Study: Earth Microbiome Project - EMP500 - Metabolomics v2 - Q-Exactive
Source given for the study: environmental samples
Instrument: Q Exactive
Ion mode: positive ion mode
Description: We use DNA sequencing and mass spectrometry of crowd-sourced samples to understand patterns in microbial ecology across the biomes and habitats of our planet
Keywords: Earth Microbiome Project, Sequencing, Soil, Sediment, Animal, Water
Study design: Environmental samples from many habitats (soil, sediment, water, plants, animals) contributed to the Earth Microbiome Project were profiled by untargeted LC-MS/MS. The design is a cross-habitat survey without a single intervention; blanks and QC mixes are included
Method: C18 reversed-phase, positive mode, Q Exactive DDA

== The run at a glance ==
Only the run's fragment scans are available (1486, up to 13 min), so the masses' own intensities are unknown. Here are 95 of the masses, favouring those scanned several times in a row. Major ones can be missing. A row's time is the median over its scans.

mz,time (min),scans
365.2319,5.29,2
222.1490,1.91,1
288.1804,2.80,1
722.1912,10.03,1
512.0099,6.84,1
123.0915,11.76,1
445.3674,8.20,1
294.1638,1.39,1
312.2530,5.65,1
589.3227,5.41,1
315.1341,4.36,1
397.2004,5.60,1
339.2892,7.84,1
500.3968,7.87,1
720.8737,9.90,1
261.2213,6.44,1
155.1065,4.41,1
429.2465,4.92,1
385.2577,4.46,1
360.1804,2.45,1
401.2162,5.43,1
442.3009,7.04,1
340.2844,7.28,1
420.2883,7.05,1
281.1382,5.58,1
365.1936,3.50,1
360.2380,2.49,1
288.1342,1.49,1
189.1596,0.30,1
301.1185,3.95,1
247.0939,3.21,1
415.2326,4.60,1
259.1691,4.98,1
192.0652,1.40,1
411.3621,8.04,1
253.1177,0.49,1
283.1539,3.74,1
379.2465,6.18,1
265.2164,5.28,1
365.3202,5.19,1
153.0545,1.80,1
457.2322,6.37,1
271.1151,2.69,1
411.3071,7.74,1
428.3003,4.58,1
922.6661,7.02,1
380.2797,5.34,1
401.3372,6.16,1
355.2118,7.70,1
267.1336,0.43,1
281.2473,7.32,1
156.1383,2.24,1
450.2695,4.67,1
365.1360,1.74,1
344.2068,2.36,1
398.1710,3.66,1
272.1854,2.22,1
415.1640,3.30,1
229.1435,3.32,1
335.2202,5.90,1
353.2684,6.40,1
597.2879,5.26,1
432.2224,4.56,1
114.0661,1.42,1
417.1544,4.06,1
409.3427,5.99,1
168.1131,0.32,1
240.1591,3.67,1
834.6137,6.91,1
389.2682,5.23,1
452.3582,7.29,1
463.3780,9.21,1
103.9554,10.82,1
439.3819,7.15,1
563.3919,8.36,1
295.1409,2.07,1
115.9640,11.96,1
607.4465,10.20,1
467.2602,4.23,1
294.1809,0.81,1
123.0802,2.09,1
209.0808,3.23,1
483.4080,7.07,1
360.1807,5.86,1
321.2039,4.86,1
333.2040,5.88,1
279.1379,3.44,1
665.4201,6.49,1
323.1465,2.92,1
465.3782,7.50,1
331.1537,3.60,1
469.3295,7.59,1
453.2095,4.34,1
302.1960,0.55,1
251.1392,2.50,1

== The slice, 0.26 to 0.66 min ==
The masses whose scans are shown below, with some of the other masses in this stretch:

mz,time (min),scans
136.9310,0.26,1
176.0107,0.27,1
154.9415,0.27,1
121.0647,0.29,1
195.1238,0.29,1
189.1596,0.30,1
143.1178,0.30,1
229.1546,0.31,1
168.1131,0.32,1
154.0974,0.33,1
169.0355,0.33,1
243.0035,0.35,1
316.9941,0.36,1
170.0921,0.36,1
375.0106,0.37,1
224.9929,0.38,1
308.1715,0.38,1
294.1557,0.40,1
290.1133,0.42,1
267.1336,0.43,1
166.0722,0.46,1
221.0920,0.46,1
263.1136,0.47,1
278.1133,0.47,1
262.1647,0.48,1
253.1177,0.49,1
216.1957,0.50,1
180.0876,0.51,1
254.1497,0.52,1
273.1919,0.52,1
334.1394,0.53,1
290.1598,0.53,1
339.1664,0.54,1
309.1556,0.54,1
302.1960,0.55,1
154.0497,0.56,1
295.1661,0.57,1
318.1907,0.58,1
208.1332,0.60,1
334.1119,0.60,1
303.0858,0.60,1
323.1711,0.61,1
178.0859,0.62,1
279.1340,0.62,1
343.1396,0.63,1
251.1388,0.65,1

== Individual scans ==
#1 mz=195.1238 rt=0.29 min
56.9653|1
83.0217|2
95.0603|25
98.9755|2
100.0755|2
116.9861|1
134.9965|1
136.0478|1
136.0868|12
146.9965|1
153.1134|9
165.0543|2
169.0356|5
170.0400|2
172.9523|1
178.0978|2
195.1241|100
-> Likely formula C9H14N4O ([M+H]+, ion C9H15N4O+).
Chance of each structure for C9H14N4O [M+H]+:
- 11% CNCc1ncc(C)c(NC(C)=O)n1 (in silico)
- 89% something else
Assigned peaks:
- 95.0603 C5H7N2+
- 100.0755 C5H10NO+ (loss of C4H5N3)
- 136.0868 C7H10N3+ (loss of C2H5NO)
- 153.1134 C7H13N4+ (loss of C2H2O)
- 178.0978 C9H12N3O+ (loss of NH3)
- 195.1241 C9H15N4O+ (precursor)

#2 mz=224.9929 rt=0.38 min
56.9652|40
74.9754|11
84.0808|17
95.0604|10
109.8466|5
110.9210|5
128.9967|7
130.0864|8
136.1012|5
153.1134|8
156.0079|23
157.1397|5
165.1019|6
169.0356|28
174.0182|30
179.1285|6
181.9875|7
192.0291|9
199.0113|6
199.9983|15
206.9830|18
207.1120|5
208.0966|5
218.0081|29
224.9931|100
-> Precursor loses H2O to 206.9830, HNCO to 181.9875.

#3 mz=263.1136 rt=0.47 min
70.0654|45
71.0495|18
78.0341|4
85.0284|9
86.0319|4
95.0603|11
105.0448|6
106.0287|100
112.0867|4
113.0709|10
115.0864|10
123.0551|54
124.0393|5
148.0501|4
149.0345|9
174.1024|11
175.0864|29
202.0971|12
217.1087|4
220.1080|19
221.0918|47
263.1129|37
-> Likely formula C12H14N4O3 ([M+H]+, ion C12H15N4O3+).
Chance of each structure for C12H16N4O4 [M+H-H2O]+:
- 11% NC(=O)NCCCC(NC(=O)c1cccnc1)C(=O)O (in silico)
- 89% something else
Assigned peaks:
- 70.0654 C4H8N+
- 71.0495 C4H7O+
- 78.0341 C5H4N+
- 85.0284 C4H5O2+
- 95.0603 C5H7N2+
- 105.0448 C6H5N2+
- 106.0287 C6H4NO+
- 112.0867 C5H10N3+
- 113.0709 C5H9N2O+
- 115.0864 C5H11N2O+
- 123.0551 C6H7N2O+
- 124.0393 C6H6NO2+
- 148.0501 C7H6N3O+
- 149.0345 C7H5N2O2+
- 174.1024 C10H12N3+ (loss of C2H3NO3)
- 175.0864 C10H11N2O+ (loss of C2H4N2O2)
- 202.0971 C11H12N3O+ (loss of CH3NO2)
- 220.1080 C11H14N3O2+ (loss of HNCO)
- 221.0918 C11H13N2O3+ (loss of CH2N2)
- 263.1129 C12H15N4O3+ (precursor)

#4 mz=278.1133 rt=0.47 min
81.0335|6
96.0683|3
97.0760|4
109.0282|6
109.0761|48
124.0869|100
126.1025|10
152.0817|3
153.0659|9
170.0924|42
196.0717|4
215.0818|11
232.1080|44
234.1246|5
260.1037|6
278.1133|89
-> Ion formula C13H16N3O4+; adduct and structure open.
Assigned peaks:
- 81.0335 C5H5O+
- 109.0282 C6H5O2+
- 109.0761 C6H9N2+
- 124.0869 C6H10N3+
- 126.1025 C6H12N3+
- 153.0659 C7H9N2O2+
- 170.0924 C7H12N3O2+
- 196.0717 C8H10N3O3+ (loss of C5H6O)
- 215.0818 C12H11N2O2+ (loss of CH5NO2)
- 232.1080 C12H14N3O2+ (loss of CH2O2)
- 260.1037 C13H14N3O3+ (loss of H2O)
- 278.1133 C13H16N3O4+ (precursor)

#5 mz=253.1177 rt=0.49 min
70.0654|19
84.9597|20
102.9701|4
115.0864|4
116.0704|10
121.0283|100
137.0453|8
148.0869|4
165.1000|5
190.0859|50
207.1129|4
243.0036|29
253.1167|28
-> Likely formula C12H16N2O4 ([M+H]+, ion C12H17N2O4+).
Chance of each structure for C12H16N2O4 [M+H]+:
- 22% NC(CCCNC(=O)c1ccccc1O)C(=O)O (in silico)
- 78% something else
Assigned peaks:
- 70.0654 C4H8N+
- 116.0704 C5H10NO2+
- 121.0283 C7H5O2+
- 190.0859 C11H12NO2+ (loss of CH5NO2)
- 253.1167 C12H17N2O4+ (precursor)

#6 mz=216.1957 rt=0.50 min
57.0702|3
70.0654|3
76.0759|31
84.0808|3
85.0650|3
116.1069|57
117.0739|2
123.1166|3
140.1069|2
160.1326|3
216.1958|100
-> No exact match. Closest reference: 4-Hydroxy-1-(2-hydroxyethyl)-2,2,6,6-tetramethylpiperidine, CC1(C)CC(O)CC(C)(C)N1CCO ([M+H]+ 202.1802), shifted by +14.0157 (+CH2). That gives C12H25NO2 ([M+H]+). The link is tentative.
Assigned peaks:
- 57.0702 C4H9+
- 76.0759 C3H10NO+
- 84.0808 C5H10N+
- 85.0650 C5H9O+
- 116.1069 C6H14NO+
- 123.1166 C9H15+
- 216.1958 C12H26NO2+ (precursor)

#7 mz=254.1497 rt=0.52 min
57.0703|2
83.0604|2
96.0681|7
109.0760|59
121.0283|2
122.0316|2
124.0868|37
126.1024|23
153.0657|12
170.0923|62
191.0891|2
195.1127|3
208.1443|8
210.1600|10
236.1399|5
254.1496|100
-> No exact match. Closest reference: N-Acetyl-3-methylhistidine, CC(=O)NC(Cc1cncn1C)C(=O)O ([M+H]+ 212.1030), shifted by +42.0470 (+C3H6). Ion C12H20N3O3+, neutral C12H19N3O3. The link is tentative.
Assigned peaks:
- 83.0604 C4H7N2+
- 109.0760 C6H9N2+
- 124.0868 C6H10N3+
- 126.1024 C6H12N3+
- 153.0657 C7H9N2O2+
- 170.0923 C7H12N3O2+ (loss of C5H8O)
- 195.1127 C10H15N2O2+ (loss of C2H5NO)
- 208.1443 C11H18N3O+ (loss of CH2O2)
- 210.1600 C11H20N3O+ (loss of CO2)
- 236.1399 C12H18N3O2+ (loss of H2O)
- 254.1496 C12H20N3O3+ (precursor)

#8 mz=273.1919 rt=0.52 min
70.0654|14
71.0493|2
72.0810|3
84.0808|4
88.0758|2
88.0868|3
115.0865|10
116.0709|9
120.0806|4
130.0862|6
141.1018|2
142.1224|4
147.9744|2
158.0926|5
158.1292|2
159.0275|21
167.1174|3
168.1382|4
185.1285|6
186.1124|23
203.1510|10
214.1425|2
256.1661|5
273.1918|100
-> Likely formula C12H24N4O3 ([M+H]+, ion C12H25N4O3+).
Chance of each structure for C12H24N4O3 [M+H]+:
- 9% CCCC(=O)NC(CCCNC(=NC)NC)C(=O)O
- 4% CCCC(=O)NC(CCCNC(=N)N(C)C)C(=O)O (in silico)
- 87% something else
Assigned peaks:
- 70.0654 C4H8N+
- 71.0493 C4H7O+
- 72.0810 C4H10N+
- 84.0808 C5H10N+
- 88.0758 C4H10NO+
- 88.0868 C3H10N3+
- 115.0865 C5H11N2O+
- 116.0709 C5H10NO2+
- 120.0806 C8H10N+
- 130.0862 C6H12NO2+
- 141.1018 C7H13N2O+
- 142.1224 C8H16NO+
- 158.0926 C6H12N3O2+
- 158.1292 C7H16N3O+
- 167.1174 C9H15N2O+
- 168.1382 C10H18NO+
- 185.1285 C9H17N2O2+ (loss of C3H8N2O)
- 186.1124 C9H16NO3+ (loss of C3H9N3)
- 203.1510 C8H19N4O2+ (loss of C4H6O)
- 256.1661 C12H22N3O3+ (loss of NH3)
- 273.1918 C12H25N4O3+ (precursor)

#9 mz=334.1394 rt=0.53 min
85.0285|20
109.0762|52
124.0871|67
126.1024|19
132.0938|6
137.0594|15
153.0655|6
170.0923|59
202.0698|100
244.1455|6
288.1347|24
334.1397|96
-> Precursor loses CH2O2 to 288.1347. Small ions: 170.0923 C7H12N3O2+, 153.0655 C7H9N2O2+, 126.1024 C6H12N3+, 124.0871 C6H10N3+, 109.0762 C6H9N2+, 85.0285 C4H5O2+.

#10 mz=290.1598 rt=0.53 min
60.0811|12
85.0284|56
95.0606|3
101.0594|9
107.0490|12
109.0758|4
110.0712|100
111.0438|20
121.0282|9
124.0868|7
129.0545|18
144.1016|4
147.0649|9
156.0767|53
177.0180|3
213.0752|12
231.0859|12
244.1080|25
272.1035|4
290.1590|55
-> Fragments are those of a acylcarnitine. Mass fits CAR 6:1;O2, C13H23NO6, as [M+H]+. The places of the oxygens and of any double bond are not determined.
Assigned peaks:
- 60.0811 C3H10N+
- 85.0284 C4H5O2+
- 101.0594 C5H9O2+
- 107.0490 C7H7O+
- 111.0438 C6H7O2+
- 121.0282 C7H5O2+
- 129.0545 C6H9O3+
- 144.1016 C7H14NO2+
- 147.0649 C6H11O4+
- 213.0752 C10H13O5+
- 231.0859 C10H15O6+ (loss of C3H9N)
- 290.1590 C13H24NO6+ (precursor)

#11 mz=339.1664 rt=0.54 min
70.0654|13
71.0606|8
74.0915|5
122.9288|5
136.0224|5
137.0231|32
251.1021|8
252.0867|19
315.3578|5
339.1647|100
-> Best ion formula, uncertain: C15H23N4O5+. This ion alone may not settle the call.
Assigned peaks:
- 70.0654 C4H8N+
- 71.0606 C3H7N2+
- 137.0231 C7H5O3+
- 251.1021 C12H15N2O4+ (loss of C3H8N2O)
- 252.0867 C12H14NO5+ (loss of C3H9N3)
- 339.1647 C15H23N4O5+ (precursor)

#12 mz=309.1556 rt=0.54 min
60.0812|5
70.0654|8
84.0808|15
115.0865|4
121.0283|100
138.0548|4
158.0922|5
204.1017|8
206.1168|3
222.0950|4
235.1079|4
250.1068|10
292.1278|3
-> Likely formula C14H20N4O4 ([M+H]+, ion C14H21N4O4+).
Assigned peaks:
- 60.0812 C3H10N+
- 70.0654 C4H8N+
- 84.0808 C5H10N+
- 121.0283 C7H5O2+
- 138.0548 C7H8NO2+
- 158.0922 C6H12N3O2+
- 204.1017 C12H14NO2+
- 250.1068 C13H16NO4+ (loss of CH5N3)

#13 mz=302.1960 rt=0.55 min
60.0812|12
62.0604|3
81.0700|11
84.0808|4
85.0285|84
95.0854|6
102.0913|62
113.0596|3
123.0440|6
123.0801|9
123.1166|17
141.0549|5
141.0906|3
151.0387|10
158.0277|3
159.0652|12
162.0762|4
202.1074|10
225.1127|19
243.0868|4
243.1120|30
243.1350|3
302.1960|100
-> Fragments are those of a acylcarnitine. Mass fits CAR 8:1;O, C15H27NO5, as [M+H]+. Only the carbons, unsaturation and extra oxygens of the chain are known.
Assigned peaks:
- 60.0812 C3H10N+
- 81.0700 C6H9+
- 84.0808 C5H10N+
- 85.0285 C4H5O2+
- 95.0854 C7H11+
- 102.0913 C5H12NO+
- 113.0596 C6H9O2+
- 123.0440 C7H7O2+
- 123.0801 C8H11O+
- 123.1166 C9H15+
- 141.0549 C7H9O3+
- 151.0387 C8H7O3+
- 159.0652 C7H11O4+
- 162.0762 C6H12NO4+
- 202.1074 C9H16NO4+
- 225.1127 C12H17O4+
- 302.1960 C15H28NO5+ (precursor)

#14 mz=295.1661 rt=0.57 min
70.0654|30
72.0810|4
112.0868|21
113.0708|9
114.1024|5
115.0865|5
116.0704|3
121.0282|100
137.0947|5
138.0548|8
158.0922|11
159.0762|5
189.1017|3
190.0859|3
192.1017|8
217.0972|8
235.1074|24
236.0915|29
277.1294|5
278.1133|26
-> Best ion formula, uncertain: C15H23N2O4+. A better scan would help confirm this.
Chance of each structure for C15H22N2O4 [M+H]+:
- 7% NCCCCC(NC(=O)CCc1ccc(O)cc1)C(=O)O (in silico)
- 3% NC(CCCCNC(=O)CCc1ccc(O)cc1)C(=O)O (in silico)
- 90% something else
Assigned peaks:
- 70.0654 C4H8N+
- 113.0708 C5H9N2O+
- 115.0865 C5H11N2O+
- 121.0282 C7H5O2+
- 138.0548 C7H8NO2+
- 159.0762 C6H11N2O3+
- 192.1017 C11H14NO2+
- 217.0972 C12H13N2O2+
- 235.1074 C12H15N2O3+ (loss of C3H8O)
- 236.0915 C12H14NO4+ (loss of C3H9N)

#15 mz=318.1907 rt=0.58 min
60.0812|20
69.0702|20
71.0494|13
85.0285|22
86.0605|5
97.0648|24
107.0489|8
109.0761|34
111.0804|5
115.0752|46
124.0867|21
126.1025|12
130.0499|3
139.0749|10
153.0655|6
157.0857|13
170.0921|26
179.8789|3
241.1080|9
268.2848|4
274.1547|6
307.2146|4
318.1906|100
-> [M+H]+ of CAR 8:1;O2, C15H27NO6 (rule-based lipid annotation).
Assigned peaks:
- 60.0812 C3H10N+
- 69.0702 C5H9+
- 71.0494 C4H7O+
- 85.0285 C4H5O2+
- 86.0605 C4H8NO+
- 97.0648 C6H9O+
- 107.0489 C7H7O+
- 115.0752 C6H11O2+
- 130.0499 C5H8NO3+
- 139.0749 C8H11O2+
- 157.0857 C8H13O3+
- 318.1906 C15H28NO6+ (precursor)

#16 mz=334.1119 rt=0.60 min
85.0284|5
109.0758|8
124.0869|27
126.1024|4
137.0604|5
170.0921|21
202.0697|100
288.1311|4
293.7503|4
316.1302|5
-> Likely formula C12H17N5O5 ([M+Na]+, ion C12H17N5NaO5+).
Chance of each structure for C12H17N5O5 [M+Na]+:
- 26% N2,N2-Dimethylguanosine, CN(C)c1nc2c(ncn2C2OC(CO)C(O)C2O)c(=O)[nH]1
- 4% CCNc1nc2c(ncn2C2OC(CO)C(O)C2O)c(=O)[nH]1
- 70% something else
Assigned peaks:
- 85.0284 C4H5O2+
- 109.0758 C6H9N2+
- 124.0869 C6H10N3+
- 126.1024 C6H12N3+
- 137.0604 C8H9O2+
- 170.0921 C7H12N3O2+
- 202.0697 C7H9N5NaO+

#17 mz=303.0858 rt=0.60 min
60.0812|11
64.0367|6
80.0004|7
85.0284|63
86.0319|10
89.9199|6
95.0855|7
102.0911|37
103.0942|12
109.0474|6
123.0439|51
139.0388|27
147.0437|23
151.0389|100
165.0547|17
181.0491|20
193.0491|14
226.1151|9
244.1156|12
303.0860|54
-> Ion formula C16H15O6+; adduct and structure open.
Chance of each structure for C16H14O6 [M+H]+:
- 6% COc1cc2c(cc1C1OC1c1ccc(O)cc1O)OCO2
- 6% spasuberol B, Oc1ccc2c(c1)OCC(c1cc3c(cc1O)OCO3)C2O
- 88% something else
Assigned peaks:
- 85.0284 C4H5O2+
- 123.0439 C7H7O2+
- 139.0388 C7H7O3+
- 147.0437 C9H7O2+
- 151.0389 C8H7O3+
- 165.0547 C9H9O3+
- 181.0491 C9H9O4+
- 193.0491 C10H9O4+
- 303.0860 C16H15O6+ (precursor)

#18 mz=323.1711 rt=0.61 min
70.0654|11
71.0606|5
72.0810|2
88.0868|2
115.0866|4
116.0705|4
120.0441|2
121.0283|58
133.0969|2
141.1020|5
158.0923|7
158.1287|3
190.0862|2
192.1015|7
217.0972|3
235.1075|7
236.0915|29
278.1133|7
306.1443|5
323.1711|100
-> Likely formula C15H22N4O4 ([M+H]+, ion C15H23N4O4+).
Assigned peaks:
- 70.0654 C4H8N+
- 71.0606 C3H7N2+
- 72.0810 C4H10N+
- 115.0866 C5H11N2O+
- 116.0705 C5H10NO2+
- 121.0283 C7H5O2+
- 141.1020 C7H13N2O+
- 158.0923 C6H12N3O2+
- 158.1287 C7H16N3O+
- 192.1015 C11H14NO2+
- 217.0972 C12H13N2O2+
- 235.1075 C12H15N2O3+ (loss of C3H8N2O)
- 236.0915 C12H14NO4+ (loss of C3H9N3)
- 278.1133 C13H16N3O4+ (loss of C2H7N)
- 306.1443 C15H20N3O4+ (loss of NH3)
- 323.1711 C15H23N4O4+ (precursor)

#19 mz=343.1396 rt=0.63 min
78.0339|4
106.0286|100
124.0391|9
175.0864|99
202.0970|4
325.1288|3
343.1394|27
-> Likely formula C17H18N4O4 ([M+H]+, ion C17H19N4O4+).
Chance of each structure for C17H18N4O4 [M+H]+:
- 54% 2,5-bis(pyridine-3-carbonylamino)pentanoic acid, O=C(NCCCC(NC(=O)c1cccnc1)C(=O)O)c1cccnc1
- 46% something else
Assigned peaks:
- 78.0339 C5H4N+
- 106.0286 C6H4NO+
- 124.0391 C6H6NO2+
- 175.0864 C10H11N2O+
- 343.1394 C17H19N4O4+ (precursor)

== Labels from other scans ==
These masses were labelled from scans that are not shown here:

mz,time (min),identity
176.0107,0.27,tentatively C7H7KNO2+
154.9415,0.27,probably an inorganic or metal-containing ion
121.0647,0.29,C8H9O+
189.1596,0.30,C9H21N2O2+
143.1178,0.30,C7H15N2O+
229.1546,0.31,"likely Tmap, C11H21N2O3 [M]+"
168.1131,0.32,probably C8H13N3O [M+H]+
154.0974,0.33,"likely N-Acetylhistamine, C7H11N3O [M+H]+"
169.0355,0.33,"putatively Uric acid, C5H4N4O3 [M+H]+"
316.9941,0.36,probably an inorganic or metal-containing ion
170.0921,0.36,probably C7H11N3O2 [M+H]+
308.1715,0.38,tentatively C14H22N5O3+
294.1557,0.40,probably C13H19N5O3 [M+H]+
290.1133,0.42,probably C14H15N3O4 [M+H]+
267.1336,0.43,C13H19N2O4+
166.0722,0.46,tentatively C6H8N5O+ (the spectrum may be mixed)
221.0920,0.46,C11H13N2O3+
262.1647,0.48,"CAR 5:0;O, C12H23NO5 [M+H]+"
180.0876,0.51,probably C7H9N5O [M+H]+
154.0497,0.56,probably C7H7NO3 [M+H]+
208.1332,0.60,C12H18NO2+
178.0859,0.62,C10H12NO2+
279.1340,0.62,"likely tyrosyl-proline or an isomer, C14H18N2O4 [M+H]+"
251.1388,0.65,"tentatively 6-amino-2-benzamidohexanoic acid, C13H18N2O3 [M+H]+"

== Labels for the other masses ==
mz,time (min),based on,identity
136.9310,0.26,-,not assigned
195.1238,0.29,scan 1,probably C9H14N4O [M+H]+
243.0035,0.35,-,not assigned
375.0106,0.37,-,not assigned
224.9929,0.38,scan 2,not assigned
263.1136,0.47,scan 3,probably C12H14N4O3 [M+H]+
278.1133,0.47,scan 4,C13H16N3O4+
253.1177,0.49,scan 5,probably C12H16N2O4 [M+H]+
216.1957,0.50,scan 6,probably C12H25NO2 [M+H]+
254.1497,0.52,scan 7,probably C12H19N3O3 [M+H]+
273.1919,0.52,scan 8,probably C12H24N4O3 [M+H]+
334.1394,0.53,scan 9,not assigned
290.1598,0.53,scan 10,"CAR 6:1;O2, C13H23NO6 [M+H]+"
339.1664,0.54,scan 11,tentatively C15H23N4O5+
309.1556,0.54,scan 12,probably C14H20N4O4 [M+H]+
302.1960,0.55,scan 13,"CAR 8:1;O, C15H27NO5 [M+H]+"
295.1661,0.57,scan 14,tentatively C15H23N2O4+
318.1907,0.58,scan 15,"CAR 8:1;O2, C15H27NO6 [M+H]+"
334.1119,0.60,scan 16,probably C12H17N5O5 [M+Na]+
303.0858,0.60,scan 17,C16H15O6+
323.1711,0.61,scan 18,probably C15H22N4O4 [M+H]+
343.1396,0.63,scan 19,probably C17H18N4O4 [M+H]+